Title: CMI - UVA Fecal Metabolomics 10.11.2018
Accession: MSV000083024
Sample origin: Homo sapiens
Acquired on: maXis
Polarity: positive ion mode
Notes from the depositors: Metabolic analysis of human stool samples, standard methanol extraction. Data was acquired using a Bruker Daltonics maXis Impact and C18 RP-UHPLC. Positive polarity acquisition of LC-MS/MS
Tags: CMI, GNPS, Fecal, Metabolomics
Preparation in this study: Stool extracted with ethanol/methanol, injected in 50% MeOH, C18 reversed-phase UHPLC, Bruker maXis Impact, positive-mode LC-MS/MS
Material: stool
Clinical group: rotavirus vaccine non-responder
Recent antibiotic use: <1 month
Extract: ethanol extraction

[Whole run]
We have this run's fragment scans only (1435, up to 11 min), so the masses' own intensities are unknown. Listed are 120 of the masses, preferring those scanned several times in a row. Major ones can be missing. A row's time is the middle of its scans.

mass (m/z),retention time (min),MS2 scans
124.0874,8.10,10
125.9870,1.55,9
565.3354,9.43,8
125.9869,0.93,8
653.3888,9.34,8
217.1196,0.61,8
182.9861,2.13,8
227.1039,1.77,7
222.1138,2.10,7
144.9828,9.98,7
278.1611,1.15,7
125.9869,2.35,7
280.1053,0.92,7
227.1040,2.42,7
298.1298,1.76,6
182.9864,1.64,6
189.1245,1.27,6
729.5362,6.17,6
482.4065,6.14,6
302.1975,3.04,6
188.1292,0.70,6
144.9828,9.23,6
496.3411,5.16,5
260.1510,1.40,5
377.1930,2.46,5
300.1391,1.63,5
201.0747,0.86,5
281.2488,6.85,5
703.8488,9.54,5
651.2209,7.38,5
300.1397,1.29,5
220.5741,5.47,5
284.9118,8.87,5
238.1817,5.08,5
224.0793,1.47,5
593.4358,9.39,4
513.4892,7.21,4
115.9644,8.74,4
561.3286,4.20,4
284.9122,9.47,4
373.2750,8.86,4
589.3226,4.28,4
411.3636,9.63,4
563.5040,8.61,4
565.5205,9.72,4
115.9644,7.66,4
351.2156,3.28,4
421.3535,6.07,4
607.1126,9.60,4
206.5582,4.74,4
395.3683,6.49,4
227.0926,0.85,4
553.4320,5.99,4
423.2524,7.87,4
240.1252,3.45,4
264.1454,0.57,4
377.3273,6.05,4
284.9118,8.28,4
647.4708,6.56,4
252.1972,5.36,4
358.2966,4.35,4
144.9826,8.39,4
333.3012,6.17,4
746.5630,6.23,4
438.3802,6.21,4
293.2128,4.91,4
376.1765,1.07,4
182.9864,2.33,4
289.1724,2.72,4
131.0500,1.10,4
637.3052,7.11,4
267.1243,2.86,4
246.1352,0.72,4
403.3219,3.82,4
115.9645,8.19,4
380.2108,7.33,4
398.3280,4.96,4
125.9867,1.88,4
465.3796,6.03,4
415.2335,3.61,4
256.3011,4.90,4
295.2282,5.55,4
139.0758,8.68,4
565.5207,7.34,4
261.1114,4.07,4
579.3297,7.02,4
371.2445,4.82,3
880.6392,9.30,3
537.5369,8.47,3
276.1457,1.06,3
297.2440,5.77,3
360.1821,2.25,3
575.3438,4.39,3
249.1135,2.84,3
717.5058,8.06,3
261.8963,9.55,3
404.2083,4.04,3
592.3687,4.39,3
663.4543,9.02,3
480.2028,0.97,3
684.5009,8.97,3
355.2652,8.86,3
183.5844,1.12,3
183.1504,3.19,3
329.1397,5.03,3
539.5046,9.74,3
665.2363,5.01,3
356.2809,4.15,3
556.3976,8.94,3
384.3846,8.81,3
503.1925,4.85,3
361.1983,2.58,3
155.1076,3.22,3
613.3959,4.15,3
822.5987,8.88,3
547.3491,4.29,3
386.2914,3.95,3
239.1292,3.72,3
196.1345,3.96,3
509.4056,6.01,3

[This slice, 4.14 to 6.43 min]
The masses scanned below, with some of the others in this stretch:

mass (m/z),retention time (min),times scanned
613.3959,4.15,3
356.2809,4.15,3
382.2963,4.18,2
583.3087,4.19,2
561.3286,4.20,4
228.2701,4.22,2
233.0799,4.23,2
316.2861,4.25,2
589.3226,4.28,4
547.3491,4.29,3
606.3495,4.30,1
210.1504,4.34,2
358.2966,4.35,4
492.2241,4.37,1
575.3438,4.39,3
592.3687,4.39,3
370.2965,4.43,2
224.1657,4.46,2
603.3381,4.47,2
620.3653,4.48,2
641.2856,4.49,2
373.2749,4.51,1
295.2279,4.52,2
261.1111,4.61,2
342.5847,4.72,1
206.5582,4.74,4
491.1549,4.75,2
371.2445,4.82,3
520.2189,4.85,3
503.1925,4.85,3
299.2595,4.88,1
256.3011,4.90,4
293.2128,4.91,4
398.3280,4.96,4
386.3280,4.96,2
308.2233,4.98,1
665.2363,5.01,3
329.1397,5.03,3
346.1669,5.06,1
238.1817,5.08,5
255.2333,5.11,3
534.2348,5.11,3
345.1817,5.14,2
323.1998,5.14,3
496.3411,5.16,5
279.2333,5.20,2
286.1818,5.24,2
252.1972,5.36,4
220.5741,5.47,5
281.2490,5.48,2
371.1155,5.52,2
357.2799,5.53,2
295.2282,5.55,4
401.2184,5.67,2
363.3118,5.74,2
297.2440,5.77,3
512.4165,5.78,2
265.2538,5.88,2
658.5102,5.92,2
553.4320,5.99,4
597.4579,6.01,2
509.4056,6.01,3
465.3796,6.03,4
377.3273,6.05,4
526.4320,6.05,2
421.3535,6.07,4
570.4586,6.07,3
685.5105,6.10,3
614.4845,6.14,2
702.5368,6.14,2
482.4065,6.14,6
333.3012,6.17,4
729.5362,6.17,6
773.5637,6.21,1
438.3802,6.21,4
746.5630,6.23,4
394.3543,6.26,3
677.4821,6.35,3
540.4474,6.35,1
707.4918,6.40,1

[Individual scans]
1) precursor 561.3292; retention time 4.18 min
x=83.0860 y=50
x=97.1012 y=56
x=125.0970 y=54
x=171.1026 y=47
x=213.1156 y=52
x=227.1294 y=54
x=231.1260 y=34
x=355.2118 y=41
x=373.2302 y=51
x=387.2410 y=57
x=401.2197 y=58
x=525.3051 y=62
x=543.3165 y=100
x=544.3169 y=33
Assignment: Ion formula probably C28H49O11+.
Annotated peaks:
- 543.3165 C28H47O10+ loss of H2O
- 525.3051 C28H45O9+ loss of 2 H2O
- 401.2197 C20H33O8+
- 387.2410 C20H35O7+
- 355.2118 C19H31O6+
- 231.1260 C11H19O5+
- 227.1294 C12H19O4+
- 171.1026 C9H15O3+
- 125.0970 C8H13O+
- 97.1012 C7H13+
- 83.0860 C6H11+

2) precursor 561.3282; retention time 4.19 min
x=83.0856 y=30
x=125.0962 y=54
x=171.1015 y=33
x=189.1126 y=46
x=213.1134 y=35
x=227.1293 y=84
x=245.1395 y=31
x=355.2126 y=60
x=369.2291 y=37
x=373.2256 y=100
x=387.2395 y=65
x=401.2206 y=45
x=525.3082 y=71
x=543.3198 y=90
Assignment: Ion formula probably C28H49O11+.
Annotated peaks:
- 543.3198 C28H47O10+ loss of H2O
- 525.3082 C28H45O9+ loss of 2 H2O
- 401.2206 C20H33O8+
- 387.2395 C20H35O7+
- 373.2256 C19H33O7+
- 369.2291 C20H33O6+
- 355.2126 C19H31O6+
- 245.1395 C12H21O5+
- 227.1293 C12H19O4+
- 213.1134 C11H17O4+
- 189.1126 C9H17O4+
- 171.1015 C9H15O3+
- 125.0962 C8H13O+
- 83.0856 C6H11+

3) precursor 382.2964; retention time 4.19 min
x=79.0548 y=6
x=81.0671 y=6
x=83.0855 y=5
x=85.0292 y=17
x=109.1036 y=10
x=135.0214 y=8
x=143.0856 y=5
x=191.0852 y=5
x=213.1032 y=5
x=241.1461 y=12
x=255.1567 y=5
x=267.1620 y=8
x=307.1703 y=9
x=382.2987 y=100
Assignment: Ion formula probably C22H40NO4+.

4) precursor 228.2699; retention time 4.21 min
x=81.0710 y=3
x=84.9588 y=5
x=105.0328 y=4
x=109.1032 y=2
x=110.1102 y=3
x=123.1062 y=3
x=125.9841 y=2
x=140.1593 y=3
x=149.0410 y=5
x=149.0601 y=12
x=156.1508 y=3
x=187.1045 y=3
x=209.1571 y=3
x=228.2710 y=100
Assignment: Formula: undetermined. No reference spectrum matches.

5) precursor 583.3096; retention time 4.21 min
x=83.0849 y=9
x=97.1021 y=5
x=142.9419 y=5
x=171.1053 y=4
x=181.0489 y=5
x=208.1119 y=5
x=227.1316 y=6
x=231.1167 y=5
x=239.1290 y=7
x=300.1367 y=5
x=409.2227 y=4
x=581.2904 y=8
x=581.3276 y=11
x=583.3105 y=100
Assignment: Composition C28H48NaO11+; not identified further. Another ion of the same compound would help confirm this.
Annotated peaks:
- 583.3105 C28H48NaO11+ precursor
- 239.1290 C13H19O4+
- 97.1021 C7H13+
- 83.0849 C6H11+

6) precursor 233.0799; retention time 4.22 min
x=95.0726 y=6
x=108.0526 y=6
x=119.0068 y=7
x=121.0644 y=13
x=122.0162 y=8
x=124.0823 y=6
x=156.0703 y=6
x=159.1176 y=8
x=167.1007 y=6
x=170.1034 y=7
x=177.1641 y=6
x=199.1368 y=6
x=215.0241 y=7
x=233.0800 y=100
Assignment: Ion formula probably C11H14NaO4+. A better scan would help confirm this.

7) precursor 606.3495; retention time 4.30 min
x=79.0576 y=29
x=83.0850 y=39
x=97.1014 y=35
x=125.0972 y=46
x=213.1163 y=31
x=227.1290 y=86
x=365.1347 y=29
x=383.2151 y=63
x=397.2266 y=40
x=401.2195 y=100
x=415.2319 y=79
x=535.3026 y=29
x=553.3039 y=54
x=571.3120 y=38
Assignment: Composition C29H52NO12+; not identified further. A better scan would help confirm this.
Annotated peaks:
- 571.3120 C29H47O11+ loss of H2O + NH3
- 553.3039 C29H45O10+ loss of 2 H2O + NH3
- 415.2319 C21H35O8+
- 401.2195 C20H33O8+
- 397.2266 C21H33O7+
- 227.1290 C12H19O4+
- 125.0972 C8H13O+
- 97.1014 C7H13+
- 83.0850 C6H11+

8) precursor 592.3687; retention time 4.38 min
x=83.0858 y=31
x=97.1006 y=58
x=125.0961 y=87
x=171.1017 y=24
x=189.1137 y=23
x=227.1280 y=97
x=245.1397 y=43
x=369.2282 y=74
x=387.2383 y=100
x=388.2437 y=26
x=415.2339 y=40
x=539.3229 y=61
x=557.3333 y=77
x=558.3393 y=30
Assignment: Ion C29H54NO11+, likely [M+NH4]+ of C29H50O11; structure open.
Annotated peaks:
- 557.3333 C29H49O10+ loss of H2O + NH3
- 539.3229 C29H47O9+ loss of 2 H2O + NH3
- 415.2339 C21H35O8+
- 387.2383 C20H35O7+
- 369.2282 C20H33O6+
- 245.1397 C12H21O5+
- 227.1280 C12H19O4+
- 189.1137 C9H17O4+
- 171.1017 C9H15O3+
- 125.0961 C8H13O+
- 97.1006 C7H13+
- 83.0858 C6H11+

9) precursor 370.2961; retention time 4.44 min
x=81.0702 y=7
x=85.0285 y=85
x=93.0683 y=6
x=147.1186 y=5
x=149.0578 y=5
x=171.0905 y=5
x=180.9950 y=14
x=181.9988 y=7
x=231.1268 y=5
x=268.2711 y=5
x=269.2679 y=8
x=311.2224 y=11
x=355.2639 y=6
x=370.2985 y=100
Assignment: Composition C21H40NO4+; not identified further.
Annotated peaks:
- 370.2985 C21H40NO4+ precursor
- 311.2224 C18H31O4+ loss of C3H9N
- 147.1186 C11H15+
- 85.0285 C4H5O2+
- 81.0702 C6H9+

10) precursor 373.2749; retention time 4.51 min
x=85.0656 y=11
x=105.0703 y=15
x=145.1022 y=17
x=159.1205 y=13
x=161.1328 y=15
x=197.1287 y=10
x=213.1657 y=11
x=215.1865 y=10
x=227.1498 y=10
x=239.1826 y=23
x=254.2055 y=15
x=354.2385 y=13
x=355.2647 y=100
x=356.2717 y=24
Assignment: Composition C24H37O3+; not identified further. Likely class: Steroids and steroid derivatives.
Annotated peaks:
- 355.2647 C24H35O2+ loss of H2O
- 239.1826 C18H23+
- 213.1657 C16H21+
- 161.1328 C12H17+
- 145.1022 C11H13+
- 105.0703 C8H9+
- 85.0656 C5H9O+

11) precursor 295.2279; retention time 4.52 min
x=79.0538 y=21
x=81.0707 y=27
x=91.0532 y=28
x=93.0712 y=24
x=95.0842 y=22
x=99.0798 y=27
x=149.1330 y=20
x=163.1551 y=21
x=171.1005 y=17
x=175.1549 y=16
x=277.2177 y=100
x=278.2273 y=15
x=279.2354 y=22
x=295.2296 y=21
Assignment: Composition C18H31O3+; not identified further.
Annotated peaks:
- 277.2177 C18H29O2+ loss of H2O
- 149.1330 C11H17+
- 99.0798 C6H11O+
- 93.0712 C7H9+
- 91.0532 C7H7+
- 81.0707 C6H9+
- 79.0538 C6H7+

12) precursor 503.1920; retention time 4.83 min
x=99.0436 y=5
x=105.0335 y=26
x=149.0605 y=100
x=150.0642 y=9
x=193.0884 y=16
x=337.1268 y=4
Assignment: Ion C26H31O10+, likely [M+H]+ of C26H30O10; structure open.
Candidates for C26H30O10 [M+H]+, with the chance of each:
- O=C(CCC(=O)OCCOCCOC(=O)c1ccccc1)OCCOCCOC(=O)c1ccccc1 (in silico) 22%
- other 78%
Annotated peaks:
- 193.0884 C11H13O3+
- 149.0605 C9H9O2+
- 105.0335 C7H5O+
- 99.0436 C5H7O2+

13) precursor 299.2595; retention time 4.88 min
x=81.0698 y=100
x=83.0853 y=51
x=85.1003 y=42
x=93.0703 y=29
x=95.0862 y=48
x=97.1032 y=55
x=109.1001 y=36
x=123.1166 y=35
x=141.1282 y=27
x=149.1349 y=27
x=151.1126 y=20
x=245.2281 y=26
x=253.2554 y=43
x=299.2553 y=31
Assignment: Composition C18H35O3+; not identified further.
Annotated peaks:
- 253.2554 C17H33O+ loss of CH2O2
- 245.2281 C18H29+ loss of 3 H2O
- 151.1126 C10H15O+
- 141.1282 C9H17O+
- 123.1166 C9H15+
- 97.1032 C7H13+
- 95.0862 C7H11+
- 93.0703 C7H9+
- 85.1003 C6H13+
- 83.0853 C6H11+
- 81.0698 C6H9+

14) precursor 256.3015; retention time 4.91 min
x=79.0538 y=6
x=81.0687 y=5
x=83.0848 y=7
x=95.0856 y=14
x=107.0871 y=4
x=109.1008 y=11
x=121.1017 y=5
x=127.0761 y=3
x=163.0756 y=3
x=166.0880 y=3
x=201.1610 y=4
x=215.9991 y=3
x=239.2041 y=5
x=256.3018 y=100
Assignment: Candidate ion formulas, none certain: C17H38N+ 0.46. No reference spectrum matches.

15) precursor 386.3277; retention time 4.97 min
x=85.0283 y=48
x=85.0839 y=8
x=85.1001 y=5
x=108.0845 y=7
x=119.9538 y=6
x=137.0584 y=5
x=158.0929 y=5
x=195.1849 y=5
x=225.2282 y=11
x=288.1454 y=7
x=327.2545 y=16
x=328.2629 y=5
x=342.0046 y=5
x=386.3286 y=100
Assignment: Level 3: CAR 15:0 | C22H43NO4 | [M+H]+.
Annotated peaks:
- 386.3286 C22H44NO4+ precursor
- 327.2545 C19H35O4+ loss of C3H9N
- 85.1001 C6H13+
- 85.0283 C4H5O2+

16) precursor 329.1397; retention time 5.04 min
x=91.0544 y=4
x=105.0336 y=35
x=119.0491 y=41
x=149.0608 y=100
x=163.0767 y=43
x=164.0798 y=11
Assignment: [M+H]+ of C19H20O5; best candidate, uncertain: 2-(2-benzoyloxyethoxy)ethyl 4-methylbenzoate, Cc1ccc(C(=O)OCCOCCOC(=O)c2ccccc2)cc1. Likely class: Benzene and substituted derivatives.
Candidates for C19H20O5 [M+H]+, with the chance of each:
- 2-(2-benzoyloxyethoxy)ethyl 4-methylbenzoate, Cc1ccc(C(=O)OCCOCCOC(=O)c2ccccc2)cc1 59%
- other 41%
Annotated peaks:
- 163.0767 C10H11O2+
- 149.0608 C9H9O2+
- 119.0491 C8H7O+
- 105.0336 C7H5O+
- 91.0544 C7H7+

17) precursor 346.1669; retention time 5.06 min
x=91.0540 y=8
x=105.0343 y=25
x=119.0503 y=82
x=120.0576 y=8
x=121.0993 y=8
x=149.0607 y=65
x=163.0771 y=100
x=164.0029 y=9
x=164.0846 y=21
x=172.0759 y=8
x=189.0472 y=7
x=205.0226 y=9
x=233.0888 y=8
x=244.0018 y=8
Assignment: Comes out with scan 16, and together they fit one molecule, C19H20O5, as [M+H]+ there and [M+NH4]+ here. So this ion is probably C19H24NO5+.
Annotated peaks:
- 172.0759 C11H10NO+
- 163.0771 C10H11O2+
- 149.0607 C9H9O2+
- 119.0503 C8H7O+
- 105.0343 C7H5O+
- 91.0540 C7H7+

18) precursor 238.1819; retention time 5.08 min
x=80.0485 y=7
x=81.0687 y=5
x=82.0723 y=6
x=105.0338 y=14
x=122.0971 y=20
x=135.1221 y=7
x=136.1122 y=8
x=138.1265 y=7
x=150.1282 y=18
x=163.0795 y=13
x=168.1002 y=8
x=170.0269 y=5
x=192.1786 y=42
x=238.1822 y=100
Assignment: Ion formula probably C14H24NO2+.

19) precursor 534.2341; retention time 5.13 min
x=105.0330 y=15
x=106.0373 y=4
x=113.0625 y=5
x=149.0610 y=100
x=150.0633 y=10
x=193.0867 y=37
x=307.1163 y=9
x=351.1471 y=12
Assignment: Ion C27H36NO10+, likely [M+NH4]+ of C27H32O10; structure open. Likely class: Benzene and substituted derivatives.
Candidates for C27H32O10 [M+NH4]+, with the chance of each:
- O=C(CCCC(=O)OCCOCCOC(=O)c1ccccc1)OCCOCCOC(=O)c1ccccc1 (in silico) 17%
- CC(CC(=O)OCCOCCOC(=O)c1ccccc1)C(=O)OCCOCCOC(=O)c1ccccc1 (in silico) 3%
- other 80%
Annotated peaks:
- 351.1471 C18H23O7+
- 307.1163 C16H19O6+
- 193.0867 C11H13O3+
- 149.0610 C9H9O2+
- 105.0330 C7H5O+

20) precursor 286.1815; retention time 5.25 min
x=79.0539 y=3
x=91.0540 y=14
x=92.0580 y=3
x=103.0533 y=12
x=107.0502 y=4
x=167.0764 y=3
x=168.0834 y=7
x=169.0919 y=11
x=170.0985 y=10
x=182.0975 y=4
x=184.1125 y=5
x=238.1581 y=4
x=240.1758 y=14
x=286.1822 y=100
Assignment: Ion C18H24NO2+, likely [M+H]+ of C18H23NO2; structure open.
Candidates for C18H23NO2 [M+H]+, with the chance of each:
- 2-(2-pentylpyrrol-1-yl)-3-phenylpropanoic acid, CCCCCc1cccn1C(Cc1ccccc1)C(=O)O 31%
- other 69%
Annotated peaks:
- 286.1822 C18H24NO2+ precursor
- 240.1758 C17H22N+ loss of CH2O2
- 238.1581 C17H20N+ loss of CH4O2
- 184.1125 C13H14N+
- 182.0975 C13H12N+
- 170.0985 C12H12N+
- 107.0502 C7H7O+
- 103.0533 C8H7+
- 91.0540 C7H7+
- 79.0539 C6H7+

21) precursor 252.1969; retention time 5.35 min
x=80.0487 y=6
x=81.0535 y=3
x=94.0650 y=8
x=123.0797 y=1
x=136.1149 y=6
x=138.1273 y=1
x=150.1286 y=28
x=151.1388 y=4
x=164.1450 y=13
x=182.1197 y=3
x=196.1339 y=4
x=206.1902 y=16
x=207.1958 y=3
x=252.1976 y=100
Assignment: Composition C15H26NO2+; not identified further.
Annotated peaks:
- 252.1976 C15H26NO2+ precursor
- 206.1902 C14H24N+ loss of CH2O2
- 196.1339 C11H18NO2+ loss of C4H8
- 182.1197 C10H16NO2+ loss of C5H10
- 164.1450 C11H18N+ loss of C4H8O2
- 150.1286 C10H16N+
- 138.1273 C9H16N+
- 123.0797 C8H11O+
- 94.0650 C6H8N+
- 80.0487 C5H6N+

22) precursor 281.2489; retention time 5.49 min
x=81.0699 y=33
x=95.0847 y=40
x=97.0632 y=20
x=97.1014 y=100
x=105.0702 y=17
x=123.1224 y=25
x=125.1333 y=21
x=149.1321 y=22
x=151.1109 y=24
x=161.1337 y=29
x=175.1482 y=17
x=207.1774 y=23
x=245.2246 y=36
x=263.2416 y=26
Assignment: Composition C18H33O2+; not identified further.
Annotated peaks:
- 149.1321 C11H17+
- 125.1333 C9H17+
- 105.0702 C8H9+
- 97.1014 C7H13+
- 95.0847 C7H11+
- 81.0699 C6H9+

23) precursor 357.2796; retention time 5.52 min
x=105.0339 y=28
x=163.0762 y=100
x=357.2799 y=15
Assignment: Level 4: C24H37O2+.
Annotated peaks:
- 357.2799 C24H37O2+ precursor
- 163.0762 C10H11O2+
- 105.0339 C7H5O+

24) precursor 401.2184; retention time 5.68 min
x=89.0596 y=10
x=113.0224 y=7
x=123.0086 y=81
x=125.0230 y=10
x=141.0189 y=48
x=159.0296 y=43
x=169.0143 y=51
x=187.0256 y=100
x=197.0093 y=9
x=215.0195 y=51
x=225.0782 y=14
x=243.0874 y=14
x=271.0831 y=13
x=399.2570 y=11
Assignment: Ion C20H33O8+, likely [M+H]+ of C20H32O8; structure open. Likely class: Carboxylic acids and derivatives.
Annotated peaks:
- 271.0831 C12H15O7+
- 243.0874 C11H15O6+
- 225.0782 C11H13O5+
- 215.0195 C8H7O7+
- 197.0093 C8H5O6+
- 187.0256 C7H7O6+
- 169.0143 C7H5O5+
- 159.0296 C6H7O5+
- 141.0189 C6H5O4+
- 125.0230 C6H5O3+
- 113.0224 C5H5O3+
- 89.0596 C4H9O2+

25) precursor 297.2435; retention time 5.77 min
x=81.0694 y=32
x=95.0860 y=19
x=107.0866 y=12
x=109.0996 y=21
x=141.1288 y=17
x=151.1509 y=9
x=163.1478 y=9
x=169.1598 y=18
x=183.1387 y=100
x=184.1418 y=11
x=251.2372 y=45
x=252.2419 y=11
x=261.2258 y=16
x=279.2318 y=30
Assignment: Composition C18H33O3+; not identified further.
Annotated peaks:
- 279.2318 C18H31O2+ loss of H2O
- 251.2372 C17H31O+ loss of CH2O2
- 183.1387 C11H19O2+
- 169.1598 C11H21O+
- 163.1478 C12H19+
- 141.1288 C9H17O+
- 107.0866 C8H11+
- 95.0860 C7H11+
- 81.0694 C6H9+

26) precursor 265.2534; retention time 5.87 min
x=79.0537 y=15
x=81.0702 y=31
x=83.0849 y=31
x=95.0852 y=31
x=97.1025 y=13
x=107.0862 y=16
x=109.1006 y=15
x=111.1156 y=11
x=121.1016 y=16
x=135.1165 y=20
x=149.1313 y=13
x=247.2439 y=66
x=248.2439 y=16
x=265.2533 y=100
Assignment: Composition C18H33O+; not identified further.
Annotated peaks:
- 265.2533 C18H33O+ precursor
- 247.2439 C18H31+ loss of H2O
- 135.1165 C10H15+
- 121.1016 C9H13+
- 109.1006 C8H13+
- 107.0862 C8H11+
- 97.1025 C7H13+
- 95.0852 C7H11+
- 83.0849 C6H11+
- 81.0702 C6H9+
- 79.0537 C6H7+

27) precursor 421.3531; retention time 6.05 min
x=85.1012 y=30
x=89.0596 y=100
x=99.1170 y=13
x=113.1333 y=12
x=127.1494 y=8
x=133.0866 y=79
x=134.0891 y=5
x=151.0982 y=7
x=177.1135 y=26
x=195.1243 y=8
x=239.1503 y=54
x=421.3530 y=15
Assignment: Ion C23H49O6+, likely [M+H]+ of C23H48O6; structure open. Likely class: Organooxygen compounds.
Candidates for C23H48O6 [M+H]+, with the chance of each:
- 2-[2-[2-[2-(2-tridecoxyethoxy)ethoxy]ethoxy]ethoxy]ethanol, CCCCCCCCCCCCCOCCOCCOCCOCCOCCO 46%
- CC(C)CC(C)CC(C)CC(C)COCCOCCOCCOCCOCCO 4%
- CC(C)CC(C)CCCC(C)CCOCCOCCOCCOCCOCCO 3%
- other 47%
Annotated peaks:
- 421.3530 C23H49O6+ precursor
- 239.1503 C10H23O6+
- 195.1243 C8H19O5+
- 151.0982 C6H15O4+
- 127.1494 C9H19+
- 113.1333 C8H17+
- 99.1170 C7H15+
- 85.1012 C6H13+

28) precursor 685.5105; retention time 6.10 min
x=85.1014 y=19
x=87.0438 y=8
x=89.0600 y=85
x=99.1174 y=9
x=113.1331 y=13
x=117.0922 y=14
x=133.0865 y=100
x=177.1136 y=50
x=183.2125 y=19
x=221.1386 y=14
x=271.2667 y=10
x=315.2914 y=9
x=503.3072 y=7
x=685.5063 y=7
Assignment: Tentatively CCCCCCCCCCCCCOCCOCCOCCOCCOCCOCCOCCOCCOCCOCCOCCO or a related isomer (C35H72O12, [M+H]+). Likely class: Organooxygen compounds.
Candidates for C35H72O12 [M+H]+, with the chance of each:
- CCCCCCCCCCCCCOCCOCCOCCOCCOCCOCCOCCOCCOCCOCCOCCO 37%
- CC(C)CCCCCCCCCCOCCOCCOCCOCCOCCOCCOCCOCCOCCOCCOCCO 4%
- other 59%
Annotated peaks:
- 685.5063 C35H73O12+ precursor
- 503.3072 C22H47O12+
- 315.2914 C19H39O3+
- 271.2667 C17H35O2+
- 221.1386 C10H21O5+
- 183.2125 C13H27+
- 177.1136 C8H17O4+
- 133.0865 C6H13O3+
- 117.0922 C6H13O2+
- 113.1331 C8H17+
- 99.1174 C7H15+
- 89.0600 C4H9O2+
- 87.0438 C4H7O2+
- 85.1014 C6H13+

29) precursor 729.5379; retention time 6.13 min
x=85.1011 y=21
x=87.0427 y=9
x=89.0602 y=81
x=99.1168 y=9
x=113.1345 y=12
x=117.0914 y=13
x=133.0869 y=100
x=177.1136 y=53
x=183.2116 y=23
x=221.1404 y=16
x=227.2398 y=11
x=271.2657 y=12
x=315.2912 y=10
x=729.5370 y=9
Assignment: Tentatively CCCCCCCCCCCCCOCCOCCOCCOCCOCCOCCOCCOCCOCCOCCOCCOCCO or a related isomer (C37H76O13, [M+H]+). Likely class: Organooxygen compounds.
Candidates for C37H76O13 [M+H]+, with the chance of each:
- CCCCCCCCCCCCCOCCOCCOCCOCCOCCOCCOCCOCCOCCOCCOCCOCCO 36%
- CC(C)CCCCCCCCCCOCCOCCOCCOCCOCCOCCOCCOCCOCCOCCOCCOCCO 6%
- CCCCCCC(CCCCC)COCCOCCOCCOCCOCCOCCOCCOCCOCCOCCOCCOCCO 5%
- CCCCCCCC(CCCCC)OCCOCCOCCOCCOCCOCCOCCOCCOCCOCCOCCOCCO 4%
- other 49%
Annotated peaks:
- 729.5370 C37H77O13+ precursor
- 315.2912 C19H39O3+
- 271.2657 C17H35O2+
- 227.2398 C15H31O+
- 221.1404 C10H21O5+
- 183.2116 C13H27+
- 177.1136 C8H17O4+
- 133.0869 C6H13O3+
- 117.0914 C6H13O2+
- 113.1345 C8H17+
- 99.1168 C7H15+
- 89.0602 C4H9O2+
- 85.1011 C6H13+

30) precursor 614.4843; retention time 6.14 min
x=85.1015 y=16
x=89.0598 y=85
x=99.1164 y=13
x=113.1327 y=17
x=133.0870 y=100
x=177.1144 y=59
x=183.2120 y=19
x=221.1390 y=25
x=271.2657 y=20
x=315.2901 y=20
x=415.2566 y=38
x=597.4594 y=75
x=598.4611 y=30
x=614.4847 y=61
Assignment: Composition C31H68NO10+; not identified further. Likely class: Organooxygen compounds.
Annotated peaks:
- 614.4847 C31H68NO10+ precursor
- 597.4594 C31H65O10+ loss of NH3
- 415.2566 C18H39O10+
- 315.2901 C19H39O3+
- 271.2657 C17H35O2+
- 221.1390 C10H21O5+
- 183.2120 C13H27+
- 177.1144 C8H17O4+
- 133.0870 C6H13O3+
- 113.1327 C8H17+
- 99.1164 C7H15+
- 89.0598 C4H9O2+
- 85.1015 C6H13+

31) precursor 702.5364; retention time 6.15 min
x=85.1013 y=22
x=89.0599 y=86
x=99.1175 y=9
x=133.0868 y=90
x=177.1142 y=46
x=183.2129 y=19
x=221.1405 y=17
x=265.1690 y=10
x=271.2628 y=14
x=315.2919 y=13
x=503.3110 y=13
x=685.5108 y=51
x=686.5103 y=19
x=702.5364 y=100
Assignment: Elutes with scan 28, and together they fit one molecule, C35H72O12, as [M+H]+ there and [M+NH4]+ here. So this ion is probably C35H76NO12+.
Annotated peaks:
- 702.5364 C35H76NO12+ precursor
- 686.5103 C34H72NO12+ loss of CH4
- 685.5108 C35H73O12+ loss of NH3
- 503.3110 C22H47O12+
- 315.2919 C19H39O3+
- 271.2628 C17H35O2+
- 221.1405 C10H21O5+
- 183.2129 C13H27+
- 177.1142 C8H17O4+
- 133.0868 C6H13O3+
- 99.1175 C7H15+
- 89.0599 C4H9O2+
- 85.1013 C6H13+

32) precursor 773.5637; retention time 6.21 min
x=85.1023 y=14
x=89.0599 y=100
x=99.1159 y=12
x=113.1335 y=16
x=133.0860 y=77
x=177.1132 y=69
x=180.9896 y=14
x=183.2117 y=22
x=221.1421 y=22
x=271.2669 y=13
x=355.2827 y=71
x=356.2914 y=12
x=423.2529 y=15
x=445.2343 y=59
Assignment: Ion formula probably C39H81O14+. Another ion of the same compound would help confirm this.
Annotated peaks:
- 445.2343 C18H37O12+
- 423.2529 C27H35O4+
- 355.2827 C21H39O4+
- 271.2669 C17H35O2+
- 183.2117 C13H27+
- 177.1132 C8H17O4+
- 133.0860 C6H13O3+
- 113.1335 C8H17+
- 99.1159 C7H15+
- 89.0599 C4H9O2+
- 85.1023 C6H13+

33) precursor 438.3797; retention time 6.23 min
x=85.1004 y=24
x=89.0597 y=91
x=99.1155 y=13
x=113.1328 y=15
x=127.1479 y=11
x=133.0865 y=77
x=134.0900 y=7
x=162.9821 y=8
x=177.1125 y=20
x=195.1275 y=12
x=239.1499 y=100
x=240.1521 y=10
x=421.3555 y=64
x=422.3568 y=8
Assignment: Ion C23H52NO6+, likely [M+NH4]+ of C23H48O6; structure open. Likely class: Organooxygen compounds.
Annotated peaks:
- 421.3555 C23H49O6+ loss of NH3
- 239.1499 C10H23O6+
- 127.1479 C9H19+
- 113.1328 C8H17+
- 85.1004 C6H13+

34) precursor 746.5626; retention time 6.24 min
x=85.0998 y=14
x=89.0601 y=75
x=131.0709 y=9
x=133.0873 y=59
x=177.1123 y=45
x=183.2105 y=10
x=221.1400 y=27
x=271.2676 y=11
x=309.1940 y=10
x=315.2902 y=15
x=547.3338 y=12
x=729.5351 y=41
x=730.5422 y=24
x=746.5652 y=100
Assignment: Elutes with scan 29, and together they fit one molecule, C37H76O13, as [M+H]+ there and [M+NH4]+ here. So this ion is probably C37H80NO13+.
Candidates for C37H76O13 [M+NH4]+, with the chance of each:
- CCCCCCCCCCCCCOCCOCCOCCOCCOCCOCCOCCOCCOCCOCCOCCOCCO 34%
- CC(C)CCCCCCCCCCOCCOCCOCCOCCOCCOCCOCCOCCOCCOCCOCCOCCO 6%
- other 60%
Annotated peaks:
- 746.5652 C37H80NO13+ precursor
- 729.5351 C37H77O13+ loss of NH3
- 547.3338 C24H51O13+
- 315.2902 C19H39O3+
- 309.1940 C14H29O7+
- 221.1400 C10H21O5+
- 183.2105 C13H27+
- 177.1123 C8H17O4+
- 133.0873 C6H13O3+
- 131.0709 C6H11O3+
- 89.0601 C4H9O2+

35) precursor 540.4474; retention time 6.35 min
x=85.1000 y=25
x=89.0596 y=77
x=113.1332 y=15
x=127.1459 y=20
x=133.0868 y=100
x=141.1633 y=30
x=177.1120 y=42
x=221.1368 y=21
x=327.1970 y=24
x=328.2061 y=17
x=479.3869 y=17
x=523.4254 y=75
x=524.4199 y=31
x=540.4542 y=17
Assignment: Ion formula probably C28H62NO8+. Likely class: Organooxygen compounds.
Annotated peaks:
- 540.4542 C28H62NO8+ precursor
- 524.4199 C27H58NO8+ loss of CH4
- 523.4254 C28H59O8+ loss of NH3
- 141.1633 C10H21+
- 113.1332 C8H17+
- 85.1000 C6H13+

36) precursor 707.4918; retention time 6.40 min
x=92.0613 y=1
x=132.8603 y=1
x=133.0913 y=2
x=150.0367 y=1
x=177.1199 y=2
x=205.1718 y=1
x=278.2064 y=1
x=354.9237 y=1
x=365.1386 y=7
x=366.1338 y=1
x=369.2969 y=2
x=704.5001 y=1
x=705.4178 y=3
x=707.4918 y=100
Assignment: Ion formula probably C35H72NaO12+. Another ion of the same compound would help confirm this.

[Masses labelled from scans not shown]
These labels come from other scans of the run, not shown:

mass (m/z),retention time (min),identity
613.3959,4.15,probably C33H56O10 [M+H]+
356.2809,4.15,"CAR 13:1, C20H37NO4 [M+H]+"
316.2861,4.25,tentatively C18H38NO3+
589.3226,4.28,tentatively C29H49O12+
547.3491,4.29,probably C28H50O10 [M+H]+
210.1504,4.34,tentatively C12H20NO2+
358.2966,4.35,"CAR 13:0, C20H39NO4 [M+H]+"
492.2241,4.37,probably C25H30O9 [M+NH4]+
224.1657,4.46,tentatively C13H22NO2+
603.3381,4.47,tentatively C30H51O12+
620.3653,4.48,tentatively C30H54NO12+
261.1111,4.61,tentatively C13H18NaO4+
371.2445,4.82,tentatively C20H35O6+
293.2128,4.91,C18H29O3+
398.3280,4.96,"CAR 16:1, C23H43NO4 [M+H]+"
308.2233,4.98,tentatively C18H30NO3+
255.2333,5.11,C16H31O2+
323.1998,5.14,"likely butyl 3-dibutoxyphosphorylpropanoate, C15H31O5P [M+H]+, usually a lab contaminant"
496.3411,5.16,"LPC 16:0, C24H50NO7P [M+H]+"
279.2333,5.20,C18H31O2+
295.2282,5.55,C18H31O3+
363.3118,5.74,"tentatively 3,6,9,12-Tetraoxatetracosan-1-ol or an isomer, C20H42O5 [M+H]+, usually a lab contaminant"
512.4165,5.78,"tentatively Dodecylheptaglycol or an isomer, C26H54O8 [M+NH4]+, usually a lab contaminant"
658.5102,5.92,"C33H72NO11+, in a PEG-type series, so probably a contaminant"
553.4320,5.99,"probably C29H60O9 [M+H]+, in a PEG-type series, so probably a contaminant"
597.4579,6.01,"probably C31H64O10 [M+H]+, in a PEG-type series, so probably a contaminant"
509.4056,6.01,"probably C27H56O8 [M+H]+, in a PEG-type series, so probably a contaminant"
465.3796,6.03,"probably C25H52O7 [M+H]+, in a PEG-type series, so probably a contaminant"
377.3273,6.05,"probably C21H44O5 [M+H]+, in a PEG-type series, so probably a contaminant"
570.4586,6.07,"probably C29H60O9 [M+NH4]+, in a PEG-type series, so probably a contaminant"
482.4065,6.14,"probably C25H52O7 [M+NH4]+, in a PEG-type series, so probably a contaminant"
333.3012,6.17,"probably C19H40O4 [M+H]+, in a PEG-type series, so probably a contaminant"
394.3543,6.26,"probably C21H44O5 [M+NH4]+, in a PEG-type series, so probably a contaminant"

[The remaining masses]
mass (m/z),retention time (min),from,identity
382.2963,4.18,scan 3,tentatively C22H40NO4+
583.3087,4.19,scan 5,probably C28H48NaO11+
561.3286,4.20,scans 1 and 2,tentatively C28H49O11+
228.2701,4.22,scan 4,unknown
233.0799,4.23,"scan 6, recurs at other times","tentatively C11H14NaO4+ (perhaps background, or a peak's tail)"
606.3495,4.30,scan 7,probably C29H52NO12+
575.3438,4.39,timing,probably [M+H]+ of the molecule that gives 592.3687 (C29H50O11)
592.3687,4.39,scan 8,probably C29H50O11 [M+NH4]+
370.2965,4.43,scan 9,C21H40NO4+
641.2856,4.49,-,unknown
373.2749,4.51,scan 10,C24H37O3+
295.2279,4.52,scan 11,C18H31O3+
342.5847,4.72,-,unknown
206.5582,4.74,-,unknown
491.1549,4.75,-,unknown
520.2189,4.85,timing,probably [M+NH4]+ of the molecule that gives 503.1925 (C26H30O10)
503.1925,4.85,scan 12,probably C26H30O10 [M+H]+
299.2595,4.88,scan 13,C18H35O3+
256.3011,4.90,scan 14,unknown
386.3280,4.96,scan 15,"CAR 15:0, C22H43NO4 [M+H]+"
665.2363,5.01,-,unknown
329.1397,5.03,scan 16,"tentatively 2-(2-benzoyloxyethoxy)ethyl 4-methylbenzoate, C19H20O5 [M+H]+, usually a lab contaminant"
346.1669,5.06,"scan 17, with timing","probably [M+NH4]+ of the molecule that gives 329.1397 (tentatively 2-(2-benzoyloxyethoxy)ethyl 4-methylbenzoate), usually a lab contaminant"
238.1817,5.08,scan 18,tentatively C14H24NO2+
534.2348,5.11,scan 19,probably C27H32O10 [M+NH4]+
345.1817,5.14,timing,"probably [M+Na]+ of the molecule that gives 323.1998 (likely butyl 3-dibutoxyphosphorylpropanoate), usually a lab contaminant"
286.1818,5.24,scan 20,probably C18H23NO2 [M+H]+
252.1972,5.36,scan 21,C15H26NO2+
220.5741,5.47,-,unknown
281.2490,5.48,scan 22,C18H33O2+
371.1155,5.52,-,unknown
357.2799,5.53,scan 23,C24H37O2+
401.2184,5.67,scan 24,probably C20H32O8 [M+H]+
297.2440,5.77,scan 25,C18H33O3+
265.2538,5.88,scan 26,C18H33O+
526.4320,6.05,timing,"probably [M+NH4]+ of the molecule that gives 509.4056 (C27H56O8), in a PEG-type series, so probably a contaminant"
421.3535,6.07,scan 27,"probably C23H48O6 [M+H]+, in a PEG-type series, so probably a contaminant"
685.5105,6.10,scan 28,"tentatively CCCCCCCCCCCCCOCCOCCOCCOCCOCCOCCOCCOCCOCCOCCOCCO or an isomer, C35H72O12 [M+H]+, usually a lab contaminant"
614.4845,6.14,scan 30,"C31H68NO10+, in a PEG-type series, so probably a contaminant"
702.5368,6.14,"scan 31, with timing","probably [M+NH4]+ of the molecule that gives 685.5105 (C35H72O12), usually a lab contaminant"
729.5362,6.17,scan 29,"tentatively CCCCCCCCCCCCCOCCOCCOCCOCCOCCOCCOCCOCCOCCOCCOCCOCCO or an isomer, C37H76O13 [M+H]+, usually a lab contaminant"
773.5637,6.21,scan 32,tentatively C39H81O14+
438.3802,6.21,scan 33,"probably C23H48O6 [M+NH4]+, in a PEG-type series, so probably a contaminant"
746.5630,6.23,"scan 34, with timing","probably [M+NH4]+ of the molecule that gives 729.5362 (C37H76O13), usually a lab contaminant"
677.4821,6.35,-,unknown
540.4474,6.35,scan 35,tentatively C28H62NO8+
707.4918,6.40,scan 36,tentatively C35H72NaO12+

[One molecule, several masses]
- At 4.39 min, 2 masses probably come from one molecule, C29H50O11: 592.3687 [M+NH4]+ and 575.3438 [M+H]+.
- At 4.85 min, 2 masses probably come from one molecule, C26H30O10: 503.1925 [M+H]+ and 520.2189 [M+NH4]+.
- At 5.03 min, 2 masses probably come from one molecule, tentatively 2-(2-benzoyloxyethoxy)ethyl 4-methylbenzoate (C19H20O5), usually a lab contaminant: 329.1397 [M+H]+ and 346.1669 [M+NH4]+.
- At 5.14 min, 2 masses probably come from one molecule, likely butyl 3-dibutoxyphosphorylpropanoate (C15H31O5P), usually a lab contaminant: 323.1998 [M+H]+ and 345.1817 [M+Na]+.
- At 6.01 min, 2 masses probably come from one molecule, C27H56O8, in a PEG-type series, so probably a contaminant: 509.4056 [M+H]+ and 526.4320 [M+NH4]+.
- At 6.10 min, 2 masses probably come from one molecule, tentatively CCCCCCCCCCCCCOCCOCCOCCOCCOCCOCCOCCOCCOCCOCCOCCO or an isomer (C35H72O12), usually a lab contaminant: 685.5105 [M+H]+ and 702.5368 [M+NH4]+.
- At 6.17 min, 2 masses probably come from one molecule, tentatively CCCCCCCCCCCCCOCCOCCOCCOCCOCCOCCOCCOCCOCCOCCOCCOCCO or an isomer (C37H76O13), usually a lab contaminant: 729.5362 [M+H]+ and 746.5630 [M+NH4]+.